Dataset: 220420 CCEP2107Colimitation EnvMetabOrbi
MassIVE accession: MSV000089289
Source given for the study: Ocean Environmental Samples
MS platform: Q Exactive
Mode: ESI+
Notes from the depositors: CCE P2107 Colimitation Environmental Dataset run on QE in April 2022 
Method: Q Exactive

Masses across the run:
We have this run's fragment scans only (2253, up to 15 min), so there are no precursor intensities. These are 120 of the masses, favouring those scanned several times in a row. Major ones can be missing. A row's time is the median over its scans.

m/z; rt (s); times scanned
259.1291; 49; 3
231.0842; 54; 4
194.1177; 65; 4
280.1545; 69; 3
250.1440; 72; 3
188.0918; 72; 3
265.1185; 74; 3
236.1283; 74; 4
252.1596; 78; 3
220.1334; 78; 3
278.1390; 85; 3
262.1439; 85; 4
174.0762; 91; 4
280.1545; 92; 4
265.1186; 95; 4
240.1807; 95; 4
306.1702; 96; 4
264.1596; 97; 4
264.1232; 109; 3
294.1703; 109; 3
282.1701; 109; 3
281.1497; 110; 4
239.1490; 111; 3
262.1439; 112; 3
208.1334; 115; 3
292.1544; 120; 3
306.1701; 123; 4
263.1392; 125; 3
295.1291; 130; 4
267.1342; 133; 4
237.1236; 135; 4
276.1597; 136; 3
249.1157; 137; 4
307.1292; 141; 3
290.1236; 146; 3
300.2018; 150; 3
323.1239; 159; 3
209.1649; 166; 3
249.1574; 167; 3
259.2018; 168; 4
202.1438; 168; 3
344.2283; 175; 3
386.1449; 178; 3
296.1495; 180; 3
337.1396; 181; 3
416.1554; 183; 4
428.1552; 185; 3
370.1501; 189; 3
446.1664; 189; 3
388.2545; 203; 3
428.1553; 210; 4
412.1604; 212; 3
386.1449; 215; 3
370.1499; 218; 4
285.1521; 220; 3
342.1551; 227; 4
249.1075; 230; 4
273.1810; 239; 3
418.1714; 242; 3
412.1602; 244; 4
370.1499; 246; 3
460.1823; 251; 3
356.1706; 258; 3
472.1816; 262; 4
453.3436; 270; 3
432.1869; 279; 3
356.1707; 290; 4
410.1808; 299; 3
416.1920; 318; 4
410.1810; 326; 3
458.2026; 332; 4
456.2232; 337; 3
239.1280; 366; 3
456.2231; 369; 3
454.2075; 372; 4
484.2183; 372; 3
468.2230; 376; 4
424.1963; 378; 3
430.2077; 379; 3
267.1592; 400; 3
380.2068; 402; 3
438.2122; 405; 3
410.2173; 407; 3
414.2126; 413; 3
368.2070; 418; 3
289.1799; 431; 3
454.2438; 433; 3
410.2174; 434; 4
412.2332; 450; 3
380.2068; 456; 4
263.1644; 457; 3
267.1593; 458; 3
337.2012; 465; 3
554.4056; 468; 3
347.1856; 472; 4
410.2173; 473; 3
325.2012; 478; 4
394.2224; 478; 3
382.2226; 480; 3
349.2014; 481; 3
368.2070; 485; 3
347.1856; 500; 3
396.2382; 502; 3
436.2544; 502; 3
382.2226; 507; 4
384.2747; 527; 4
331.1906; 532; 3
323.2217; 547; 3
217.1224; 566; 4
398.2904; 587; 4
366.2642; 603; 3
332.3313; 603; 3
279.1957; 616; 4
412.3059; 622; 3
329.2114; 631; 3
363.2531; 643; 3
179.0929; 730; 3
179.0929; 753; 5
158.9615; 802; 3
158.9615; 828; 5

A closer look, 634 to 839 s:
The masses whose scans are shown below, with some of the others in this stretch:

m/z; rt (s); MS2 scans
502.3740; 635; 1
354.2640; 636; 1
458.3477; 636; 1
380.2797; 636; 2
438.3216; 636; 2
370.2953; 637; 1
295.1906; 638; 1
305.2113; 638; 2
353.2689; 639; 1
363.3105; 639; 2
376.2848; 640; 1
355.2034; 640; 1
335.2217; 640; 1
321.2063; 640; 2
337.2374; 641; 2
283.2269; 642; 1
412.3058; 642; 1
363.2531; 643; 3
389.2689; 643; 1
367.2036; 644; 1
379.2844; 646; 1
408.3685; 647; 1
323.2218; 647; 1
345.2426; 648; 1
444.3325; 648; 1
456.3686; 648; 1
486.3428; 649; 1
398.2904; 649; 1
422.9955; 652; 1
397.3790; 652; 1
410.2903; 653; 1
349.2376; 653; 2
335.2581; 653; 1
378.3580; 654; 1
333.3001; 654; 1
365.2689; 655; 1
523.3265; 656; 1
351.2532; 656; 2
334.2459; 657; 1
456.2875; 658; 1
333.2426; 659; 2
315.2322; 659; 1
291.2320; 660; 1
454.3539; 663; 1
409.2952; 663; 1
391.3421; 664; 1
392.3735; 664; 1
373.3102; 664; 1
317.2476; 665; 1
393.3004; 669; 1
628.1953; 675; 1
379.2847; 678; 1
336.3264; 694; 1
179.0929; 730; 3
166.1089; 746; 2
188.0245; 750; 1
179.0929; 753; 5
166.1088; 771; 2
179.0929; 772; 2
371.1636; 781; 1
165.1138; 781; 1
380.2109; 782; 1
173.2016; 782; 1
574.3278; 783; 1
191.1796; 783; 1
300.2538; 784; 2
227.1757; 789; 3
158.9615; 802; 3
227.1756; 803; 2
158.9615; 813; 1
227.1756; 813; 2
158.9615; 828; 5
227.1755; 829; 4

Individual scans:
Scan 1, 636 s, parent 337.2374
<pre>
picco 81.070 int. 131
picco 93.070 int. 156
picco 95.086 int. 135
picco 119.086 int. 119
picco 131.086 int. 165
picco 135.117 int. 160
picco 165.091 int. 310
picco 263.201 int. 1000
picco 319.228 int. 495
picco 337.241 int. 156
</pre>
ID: Composition C20H33O4+; not identified further.
Annotated peaks: 337.241: C20H33O4+ (precursor) | 319.228: C20H31O3+ loss of H2O | 263.201: C17H27O2+ loss of C3H6O2 | 165.091: C10H13O2+ loss of C10H20O2 | 135.117: C10H15+ | 131.086: C10H11+ | 119.086: C9H11+ | 95.086: C7H11+ | 93.070: C7H9+ | 81.070: C6H9+

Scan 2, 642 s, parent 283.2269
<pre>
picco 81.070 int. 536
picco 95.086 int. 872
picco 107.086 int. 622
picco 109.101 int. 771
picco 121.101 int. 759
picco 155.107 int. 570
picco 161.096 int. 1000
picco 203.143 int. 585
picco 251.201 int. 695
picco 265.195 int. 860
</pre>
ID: Tentative composition C17H31O3+.
Annotated peaks: 251.201: C16H27O2+ loss of CH4O | 203.143: C14H19O+ | 155.107: C9H15O2+ loss of C8H16O | 121.101: C9H13+ loss of C8H18O3 | 109.101: C8H13+ loss of C9H18O3 | 107.086: C8H11+ loss of C9H20O3 | 95.086: C7H11+ loss of C10H20O3 | 81.070: C6H9+

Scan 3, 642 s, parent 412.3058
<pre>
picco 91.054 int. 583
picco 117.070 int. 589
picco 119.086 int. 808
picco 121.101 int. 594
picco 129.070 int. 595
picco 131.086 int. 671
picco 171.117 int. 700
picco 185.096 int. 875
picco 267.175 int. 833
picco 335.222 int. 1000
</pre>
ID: Likely formula C23H38O5 ([M+NH4]+, ion C23H42NO5+). A better scan would help confirm this.
Annotated peaks: 335.222: C20H31O4+ | 185.096: C13H13O+ | 171.117: C13H15+ | 131.086: C10H11+ | 129.070: C10H9+ | 121.101: C9H13+ | 119.086: C9H11+ | 117.070: C9H9+ | 91.054: C7H7+

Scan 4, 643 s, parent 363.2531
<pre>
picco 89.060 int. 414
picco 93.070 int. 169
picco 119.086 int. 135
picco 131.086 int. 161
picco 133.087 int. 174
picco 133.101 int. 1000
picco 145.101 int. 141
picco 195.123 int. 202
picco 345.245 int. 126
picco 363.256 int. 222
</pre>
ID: Likely formula C22H34O4 ([M+H]+, ion C22H35O4+).
Annotated peaks: 363.256: C22H35O4+ (precursor) | 131.086: C10H11+ | 119.086: C9H11+ | 93.070: C7H9+

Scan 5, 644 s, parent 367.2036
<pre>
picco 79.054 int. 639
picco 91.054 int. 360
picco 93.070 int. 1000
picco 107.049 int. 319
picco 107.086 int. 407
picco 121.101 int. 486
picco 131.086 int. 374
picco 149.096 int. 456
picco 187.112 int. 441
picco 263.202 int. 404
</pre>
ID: Formula candidates: C20H32O4P+, score 0.25. Low-mass fragments fit 149.096 C10H13O+, 131.086 C10H11+, 121.101 C9H13+, 107.086 C8H11+, 107.049 C7H7O+, 93.070 C7H9+, 91.054 C7H7+, 79.054 C6H7+. Commonly read as 91.054 (benzyl or tropylium), though other structures fit.

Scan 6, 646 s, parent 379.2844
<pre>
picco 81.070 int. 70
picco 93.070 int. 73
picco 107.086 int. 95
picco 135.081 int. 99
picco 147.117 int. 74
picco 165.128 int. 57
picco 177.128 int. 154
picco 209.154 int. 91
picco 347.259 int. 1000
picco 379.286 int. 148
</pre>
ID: Composition C23H39O4+; not identified further.
Annotated peaks: 379.286: C23H39O4+ (precursor) | 347.259: C22H35O3+ loss of CH4O | 209.154: C13H21O2+ loss of C10H18O2 | 177.128: C12H17O+ | 165.128: C11H17O+ | 147.117: C11H15+ | 135.081: C9H11O+ | 107.086: C8H11+ | 93.070: C7H9+ | 81.070: C6H9+

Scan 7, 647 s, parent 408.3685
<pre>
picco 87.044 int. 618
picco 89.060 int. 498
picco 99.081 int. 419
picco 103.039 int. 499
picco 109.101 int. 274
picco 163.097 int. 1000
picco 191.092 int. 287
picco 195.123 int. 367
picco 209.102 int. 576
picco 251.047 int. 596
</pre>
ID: Likely formula C22H46O5 ([M+NH4]+, ion C22H50NO5+). A better scan would help confirm this.
Possible structures for C22H46O5 [M+NH4]+ (probability): 2-[2-[2-(2-tetradecoxyethoxy)ethoxy]ethoxy]ethanol, CCCCCCCCCCCCCCOCCOCCOCCOCCO (0.27) | something else (0.73)
Annotated peaks: 195.123: C8H19O5+ | 163.097: C7H15O4+ | 109.101: C8H13+ | 103.039: C4H7O3+ | 99.081: C6H11O+ | 87.044: C4H7O2+

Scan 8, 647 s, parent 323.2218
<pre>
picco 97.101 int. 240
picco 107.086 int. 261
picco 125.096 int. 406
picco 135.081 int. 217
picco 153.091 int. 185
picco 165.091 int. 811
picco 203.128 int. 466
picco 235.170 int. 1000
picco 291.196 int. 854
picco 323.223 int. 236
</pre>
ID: Likely formula C19H30O4 ([M+H]+, ion C19H31O4+).
Annotated peaks: 323.223: C19H31O4+ (precursor) | 291.196: C18H27O3+ loss of CH4O | 235.170: C15H23O2+ loss of C4H8O2 | 203.128: C10H19O4+ loss of C9H12 | 165.091: C10H13O2+ loss of C9H18O2 | 153.091: C9H13O2+ loss of C10H18O2 | 135.081: C9H11O+ loss of C10H20O3 | 125.096: C8H13O+ loss of C11H18O3 | 107.086: C8H11+ | 97.101: C7H13+

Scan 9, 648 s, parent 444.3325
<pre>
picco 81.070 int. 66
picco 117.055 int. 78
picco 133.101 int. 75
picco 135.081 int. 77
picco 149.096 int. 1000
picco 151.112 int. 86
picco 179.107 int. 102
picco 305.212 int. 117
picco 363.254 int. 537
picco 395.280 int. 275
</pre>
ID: Likely formula C24H42O6 ([M+NH4]+, ion C24H46NO6+).
Annotated peaks: 395.280: C23H39O5+ | 363.254: C22H35O4+ | 179.107: C11H15O2+ | 151.112: C10H15O+ | 149.096: C10H13O+ | 135.081: C9H11O+ | 117.055: C5H9O3+ | 81.070: C6H9+

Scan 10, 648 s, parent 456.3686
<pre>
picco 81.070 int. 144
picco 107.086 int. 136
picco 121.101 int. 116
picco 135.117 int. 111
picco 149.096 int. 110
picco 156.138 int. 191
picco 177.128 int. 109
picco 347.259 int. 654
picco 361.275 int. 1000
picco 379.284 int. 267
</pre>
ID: Formula candidates: C26H50NO5+, score 0.72. Assuming C26H50NO5+: assigned product ions: 379.284 C23H39O4+, 361.275 C23H37O3+, 177.128 C12H17O+, 156.138 C9H18NO+, 149.096 C10H13O+, 135.117 C10H15+, 121.101 C9H13+, 107.086 C8H11+, 81.070 C6H9+.

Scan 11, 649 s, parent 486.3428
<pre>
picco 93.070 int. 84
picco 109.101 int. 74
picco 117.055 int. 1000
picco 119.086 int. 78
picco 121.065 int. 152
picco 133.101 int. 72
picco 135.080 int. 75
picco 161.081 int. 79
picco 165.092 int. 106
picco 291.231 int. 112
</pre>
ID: Tentatively CCCCCCCCCc1ccc(OCCOCCOCCOCCOCC(=O)OC)cc1 or a related isomer (C26H44O7, [M+NH4]+).
Annotated peaks: 165.092: C10H13O2+ | 161.081: C7H13O4+ | 135.080: C9H11O+ | 121.065: C8H9O+ | 119.086: C9H11+ | 117.055: C5H9O3+ | 109.101: C8H13+ | 93.070: C7H9+

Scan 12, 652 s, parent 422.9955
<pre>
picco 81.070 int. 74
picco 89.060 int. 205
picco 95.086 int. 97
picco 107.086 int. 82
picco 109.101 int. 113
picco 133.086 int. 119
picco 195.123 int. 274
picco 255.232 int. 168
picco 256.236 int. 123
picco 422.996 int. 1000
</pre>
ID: Low-mass fragments fit 109.101 C8H13+, 107.086 C8H11+, 95.086 C7H11+, 89.060 C4H9O2+, 81.070 C6H9+. Commonly read as 89.060 (polyethylene glycol unit), though other structures fit.

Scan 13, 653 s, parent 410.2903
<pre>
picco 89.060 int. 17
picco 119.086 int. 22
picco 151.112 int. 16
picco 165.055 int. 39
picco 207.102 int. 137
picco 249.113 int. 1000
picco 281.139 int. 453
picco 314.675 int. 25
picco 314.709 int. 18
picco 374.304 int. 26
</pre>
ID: Formula candidates: C23H40NO5+, score 0.40.

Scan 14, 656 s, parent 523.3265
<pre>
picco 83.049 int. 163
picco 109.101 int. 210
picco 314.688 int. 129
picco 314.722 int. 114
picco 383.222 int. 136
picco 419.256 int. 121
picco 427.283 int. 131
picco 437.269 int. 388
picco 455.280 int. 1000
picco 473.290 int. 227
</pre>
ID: Tentative composition C29H47O8+.
Annotated peaks: 473.290: C28H41O6+ | 455.280: C28H39O5+ | 437.269: C28H37O4+ | 109.101: C8H13+ | 83.049: C5H7O+

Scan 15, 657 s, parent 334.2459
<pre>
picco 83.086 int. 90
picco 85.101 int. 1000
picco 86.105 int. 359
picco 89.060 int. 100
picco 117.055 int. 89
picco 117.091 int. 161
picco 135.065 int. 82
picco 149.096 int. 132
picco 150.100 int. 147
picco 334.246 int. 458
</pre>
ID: Tentative composition C21H33O3+. The selected precursor is its M+1 isotope peak.

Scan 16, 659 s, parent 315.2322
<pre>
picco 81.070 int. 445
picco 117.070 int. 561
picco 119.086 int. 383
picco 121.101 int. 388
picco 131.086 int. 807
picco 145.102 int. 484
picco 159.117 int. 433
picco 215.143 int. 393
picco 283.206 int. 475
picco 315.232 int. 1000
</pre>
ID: A weak lead: FA 20:5;O methyl ester, C21H32O3, [M+H-H2O]+.
Annotated peaks: 315.232: C21H31O2+ (precursor) | 283.206: C20H27O+ loss of CH4O | 215.143: C15H19O+ loss of C6H12O | 159.117: C12H15+ loss of C9H16O2 | 131.086: C10H11+ loss of C11H20O2 | 121.101: C9H13+ loss of C12H18O2 | 119.086: C9H11+ loss of C12H20O2 | 117.070: C9H9+ loss of C12H22O2 | 81.070: C6H9+

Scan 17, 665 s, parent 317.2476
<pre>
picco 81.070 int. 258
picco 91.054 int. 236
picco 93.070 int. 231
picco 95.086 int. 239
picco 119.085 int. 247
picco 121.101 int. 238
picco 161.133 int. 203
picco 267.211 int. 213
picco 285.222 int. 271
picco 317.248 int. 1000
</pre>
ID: A weak lead: FA 20:5 methyl ester, C21H32O2, [M+H]+.
Annotated peaks: 317.248: C21H33O2+ (precursor) | 285.222: C20H29O+ loss of CH4O | 267.211: C20H27+ | 161.133: C12H17+ loss of C9H16O2 | 121.101: C9H13+ loss of C12H20O2 | 119.085: C9H11+ loss of C12H22O2 | 95.086: C7H11+ | 93.070: C7H9+ | 91.054: C7H7+ | 81.070: C6H9+

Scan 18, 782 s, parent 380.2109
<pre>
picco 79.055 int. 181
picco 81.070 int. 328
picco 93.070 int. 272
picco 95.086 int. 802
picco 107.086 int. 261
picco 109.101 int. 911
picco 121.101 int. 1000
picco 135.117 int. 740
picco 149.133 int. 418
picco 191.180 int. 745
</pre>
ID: Formula candidates: C17H34NO6S+, score 0.48. Low-mass fragments fit 149.133 C11H17+, 135.117 C10H15+, 121.101 C9H13+, 109.101 C8H13+, 107.086 C8H11+, 95.086 C7H11+, 93.070 C7H9+, 81.070 C6H9+, 79.055 C6H7+.

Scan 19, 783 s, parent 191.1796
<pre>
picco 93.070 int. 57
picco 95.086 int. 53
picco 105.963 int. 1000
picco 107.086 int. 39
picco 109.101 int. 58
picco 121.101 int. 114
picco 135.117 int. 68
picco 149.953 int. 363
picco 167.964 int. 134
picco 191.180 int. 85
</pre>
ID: Tentative composition C14H23+. This spectrum alone may not be enough to confirm it. Much of the strong signal is not assigned to this ion.

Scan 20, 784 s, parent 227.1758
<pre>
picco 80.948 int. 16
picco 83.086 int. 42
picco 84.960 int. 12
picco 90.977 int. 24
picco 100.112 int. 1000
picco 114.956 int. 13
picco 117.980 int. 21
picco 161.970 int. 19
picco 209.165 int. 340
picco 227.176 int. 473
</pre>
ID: Composition C12H23N2O2+; not identified further.
Annotated peaks: 227.176: C12H23N2O2+ (precursor) | 209.165: C12H21N2O+ loss of H2O | 100.112: C6H14N+ loss of C6H9NO2 | 83.086: C6H11+ loss of C6H12N2O2

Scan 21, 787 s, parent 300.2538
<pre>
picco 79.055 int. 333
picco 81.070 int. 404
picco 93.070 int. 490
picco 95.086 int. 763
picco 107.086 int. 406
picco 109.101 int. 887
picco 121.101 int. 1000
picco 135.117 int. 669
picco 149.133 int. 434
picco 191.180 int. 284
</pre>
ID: Likely formula C17H30O3 ([M+NH4]+, ion C17H34NO3+).
Annotated peaks: 191.180: C14H23+ | 149.133: C11H17+ | 135.117: C10H15+ | 121.101: C9H13+ | 109.101: C8H13+ loss of C9H21NO3 | 107.086: C8H11+ | 95.086: C7H11+ | 93.070: C7H9+ | 81.070: C6H9+ | 79.055: C6H7+

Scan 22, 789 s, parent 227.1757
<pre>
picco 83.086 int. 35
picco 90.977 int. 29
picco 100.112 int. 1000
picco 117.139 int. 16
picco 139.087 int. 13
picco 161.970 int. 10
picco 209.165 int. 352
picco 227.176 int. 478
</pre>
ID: Composition C12H23N2O2+; not identified further.
Annotated peaks: 227.176: C12H23N2O2+ (precursor) | 209.165: C12H21N2O+ loss of H2O | 100.112: C6H14N+ loss of C6H9NO2

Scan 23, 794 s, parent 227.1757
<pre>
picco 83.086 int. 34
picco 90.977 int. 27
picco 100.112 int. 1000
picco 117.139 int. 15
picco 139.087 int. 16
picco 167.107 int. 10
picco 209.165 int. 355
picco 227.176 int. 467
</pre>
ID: Composition C12H23N2O2+; not identified further.
Annotated peaks: 227.176: C12H23N2O2+ (precursor) | 209.165: C12H21N2O+ loss of H2O | 100.112: C6H14N+ loss of C6H9NO2

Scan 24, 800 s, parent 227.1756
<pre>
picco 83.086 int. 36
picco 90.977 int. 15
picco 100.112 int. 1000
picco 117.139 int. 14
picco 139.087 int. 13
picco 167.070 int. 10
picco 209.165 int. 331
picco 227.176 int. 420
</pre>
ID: Composition C12H23N2O2+; not identified further.
Annotated peaks: 227.176: C12H23N2O2+ (precursor) | 209.165: C12H21N2O+ loss of H2O | 100.112: C6H14N+ loss of C6H9NO2

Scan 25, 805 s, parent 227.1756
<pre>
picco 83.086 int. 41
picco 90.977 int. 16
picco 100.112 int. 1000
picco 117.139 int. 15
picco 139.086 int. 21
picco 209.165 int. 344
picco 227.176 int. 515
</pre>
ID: Composition C12H23N2O2+; not identified further.
Annotated peaks: 227.176: C12H23N2O2+ (precursor) | 209.165: C12H21N2O+ loss of H2O | 100.112: C6H14N+ loss of C6H9NO2 | 83.086: C6H11+ loss of C6H12N2O2

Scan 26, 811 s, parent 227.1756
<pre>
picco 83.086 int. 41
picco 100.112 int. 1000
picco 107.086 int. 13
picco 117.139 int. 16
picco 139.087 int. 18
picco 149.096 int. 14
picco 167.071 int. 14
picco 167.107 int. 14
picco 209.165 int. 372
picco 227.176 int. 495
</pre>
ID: Composition C12H23N2O2+; not identified further.
Annotated peaks: 227.176: C12H23N2O2+ (precursor) | 209.165: C12H21N2O+ loss of H2O | 100.112: C6H14N+ loss of C6H9NO2 | 83.086: C6H11+ loss of C6H12N2O2

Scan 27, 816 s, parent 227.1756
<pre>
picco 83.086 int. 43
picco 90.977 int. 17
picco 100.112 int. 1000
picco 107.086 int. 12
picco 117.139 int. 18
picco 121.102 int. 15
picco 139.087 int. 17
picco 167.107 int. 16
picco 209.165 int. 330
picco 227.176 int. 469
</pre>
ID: Composition C12H23N2O2+; not identified further.
Annotated peaks: 227.176: C12H23N2O2+ (precursor) | 209.165: C12H21N2O+ loss of H2O | 100.112: C6H14N+ loss of C6H9NO2 | 83.086: C6H11+ loss of C6H12N2O2

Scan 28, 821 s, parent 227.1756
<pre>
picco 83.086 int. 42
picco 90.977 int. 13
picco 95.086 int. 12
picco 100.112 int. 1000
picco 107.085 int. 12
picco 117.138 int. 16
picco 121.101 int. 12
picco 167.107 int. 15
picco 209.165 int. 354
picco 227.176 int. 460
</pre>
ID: Composition C12H23N2O2+; not identified further.
Annotated peaks: 227.176: C12H23N2O2+ (precursor) | 209.165: C12H21N2O+ loss of H2O | 100.112: C6H14N+ loss of C6H9NO2 | 83.086: C6H11+ loss of C6H12N2O2

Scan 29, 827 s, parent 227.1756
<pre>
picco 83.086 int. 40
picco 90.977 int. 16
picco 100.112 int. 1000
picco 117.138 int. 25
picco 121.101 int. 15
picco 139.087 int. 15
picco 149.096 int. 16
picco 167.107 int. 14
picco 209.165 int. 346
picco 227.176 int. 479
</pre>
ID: Composition C12H23N2O2+; not identified further.
Annotated peaks: 227.176: C12H23N2O2+ (precursor) | 209.165: C12H21N2O+ loss of H2O | 100.112: C6H14N+ loss of C6H9NO2 | 83.086: C6H11+ loss of C6H12N2O2

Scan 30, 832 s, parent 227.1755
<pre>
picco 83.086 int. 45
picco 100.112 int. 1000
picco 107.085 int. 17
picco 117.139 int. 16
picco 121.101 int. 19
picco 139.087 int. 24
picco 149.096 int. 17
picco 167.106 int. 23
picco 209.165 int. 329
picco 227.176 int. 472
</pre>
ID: Composition C12H23N2O2+; not identified further.
Annotated peaks: 227.176: C12H23N2O2+ (precursor) | 209.165: C12H21N2O+ loss of H2O | 100.112: C6H14N+ loss of C6H9NO2 | 83.086: C6H11+ loss of C6H12N2O2

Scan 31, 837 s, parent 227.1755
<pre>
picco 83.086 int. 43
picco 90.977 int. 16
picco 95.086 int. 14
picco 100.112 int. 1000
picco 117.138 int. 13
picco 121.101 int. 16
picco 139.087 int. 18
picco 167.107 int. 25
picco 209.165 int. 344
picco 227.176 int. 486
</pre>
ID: Composition C12H23N2O2+; not identified further.
Annotated peaks: 227.176: C12H23N2O2+ (precursor) | 209.165: C12H21N2O+ loss of H2O | 100.112: C6H14N+ loss of C6H9NO2 | 83.086: C6H11+ loss of C6H12N2O2

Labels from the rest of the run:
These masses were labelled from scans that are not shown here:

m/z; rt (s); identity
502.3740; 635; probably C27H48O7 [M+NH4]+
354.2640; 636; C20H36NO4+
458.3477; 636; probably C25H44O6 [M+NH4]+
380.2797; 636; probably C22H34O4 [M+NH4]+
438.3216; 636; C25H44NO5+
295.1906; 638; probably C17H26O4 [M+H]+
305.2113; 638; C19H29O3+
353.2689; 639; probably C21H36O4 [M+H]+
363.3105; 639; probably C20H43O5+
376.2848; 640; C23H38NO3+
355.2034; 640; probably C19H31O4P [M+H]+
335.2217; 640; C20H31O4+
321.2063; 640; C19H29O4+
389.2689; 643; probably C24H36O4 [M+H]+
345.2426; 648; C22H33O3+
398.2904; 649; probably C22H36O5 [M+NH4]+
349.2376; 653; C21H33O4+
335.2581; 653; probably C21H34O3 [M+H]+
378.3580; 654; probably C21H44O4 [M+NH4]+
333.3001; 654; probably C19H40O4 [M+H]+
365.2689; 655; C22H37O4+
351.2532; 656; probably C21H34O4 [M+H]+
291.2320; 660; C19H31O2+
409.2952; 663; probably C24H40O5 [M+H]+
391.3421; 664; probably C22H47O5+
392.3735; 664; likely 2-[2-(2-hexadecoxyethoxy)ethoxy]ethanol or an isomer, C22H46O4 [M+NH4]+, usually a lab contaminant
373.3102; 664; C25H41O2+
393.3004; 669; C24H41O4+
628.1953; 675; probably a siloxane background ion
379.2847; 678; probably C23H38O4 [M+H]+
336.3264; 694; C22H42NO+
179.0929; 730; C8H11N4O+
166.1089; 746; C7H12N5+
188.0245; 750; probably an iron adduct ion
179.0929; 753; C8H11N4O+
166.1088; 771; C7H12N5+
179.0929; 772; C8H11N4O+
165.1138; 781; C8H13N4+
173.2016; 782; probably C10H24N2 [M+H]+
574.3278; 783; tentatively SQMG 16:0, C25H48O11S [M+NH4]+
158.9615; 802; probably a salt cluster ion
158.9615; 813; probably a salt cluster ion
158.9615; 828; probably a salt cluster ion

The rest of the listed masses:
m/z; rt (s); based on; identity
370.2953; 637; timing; probably [M+NH4]+ of the molecule that gives 353.2689 (C21H36O4)
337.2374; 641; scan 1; C20H33O4+
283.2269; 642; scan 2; tentatively C17H31O3+
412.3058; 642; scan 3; probably C23H38O5 [M+NH4]+
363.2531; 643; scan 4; probably C22H34O4 [M+H]+
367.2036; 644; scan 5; no label
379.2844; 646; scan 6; C23H39O4+
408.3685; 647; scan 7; probably C22H46O5 [M+NH4]+
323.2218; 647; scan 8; probably C19H30O4 [M+H]+
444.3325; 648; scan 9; probably C24H42O6 [M+NH4]+
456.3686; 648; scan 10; no label
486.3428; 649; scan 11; tentatively CCCCCCCCCc1ccc(OCCOCCOCCOCCOCC(=O)OC)cc1 or an isomer, C26H44O7 [M+NH4]+, usually a lab contaminant
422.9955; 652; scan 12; no label
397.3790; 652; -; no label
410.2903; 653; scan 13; no label
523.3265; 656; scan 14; tentatively C29H47O8+
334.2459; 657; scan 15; perhaps an isotope peak of C21H33O3+
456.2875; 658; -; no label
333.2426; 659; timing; probably [M+H]+ of the molecule that gives 315.2322 (tentatively FA 20:5;O methyl ester)
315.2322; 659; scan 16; tentatively FA 20:5;O methyl ester, C21H32O3 [M+H-H2O]+
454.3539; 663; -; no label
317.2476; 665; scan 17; tentatively FA 20:5 methyl ester, C21H32O2 [M+H]+
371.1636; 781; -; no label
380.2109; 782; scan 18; no label
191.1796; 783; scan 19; tentatively C14H23+ (the spectrum may be mixed)
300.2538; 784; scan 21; probably C17H30O3 [M+NH4]+
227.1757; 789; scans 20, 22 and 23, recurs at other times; C12H23N2O2+ (perhaps background, or a peak's tail)
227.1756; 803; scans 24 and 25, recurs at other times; C12H23N2O2+ (perhaps background, or a peak's tail)
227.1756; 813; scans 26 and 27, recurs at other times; C12H23N2O2+ (perhaps background, or a peak's tail)
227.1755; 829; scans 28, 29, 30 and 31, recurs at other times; C12H23N2O2+ (perhaps background, or a peak's tail)

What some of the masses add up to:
- At 639 s, 2 masses probably come from one molecule, C21H36O4: 353.2689 [M+H]+ and 370.2953 [M+NH4]+.
- At 659 s, 2 masses probably come from one molecule, tentatively FA 20:5;O methyl ester (C21H32O3): 315.2322 [M+H-H2O]+ and 333.2426 [M+H]+.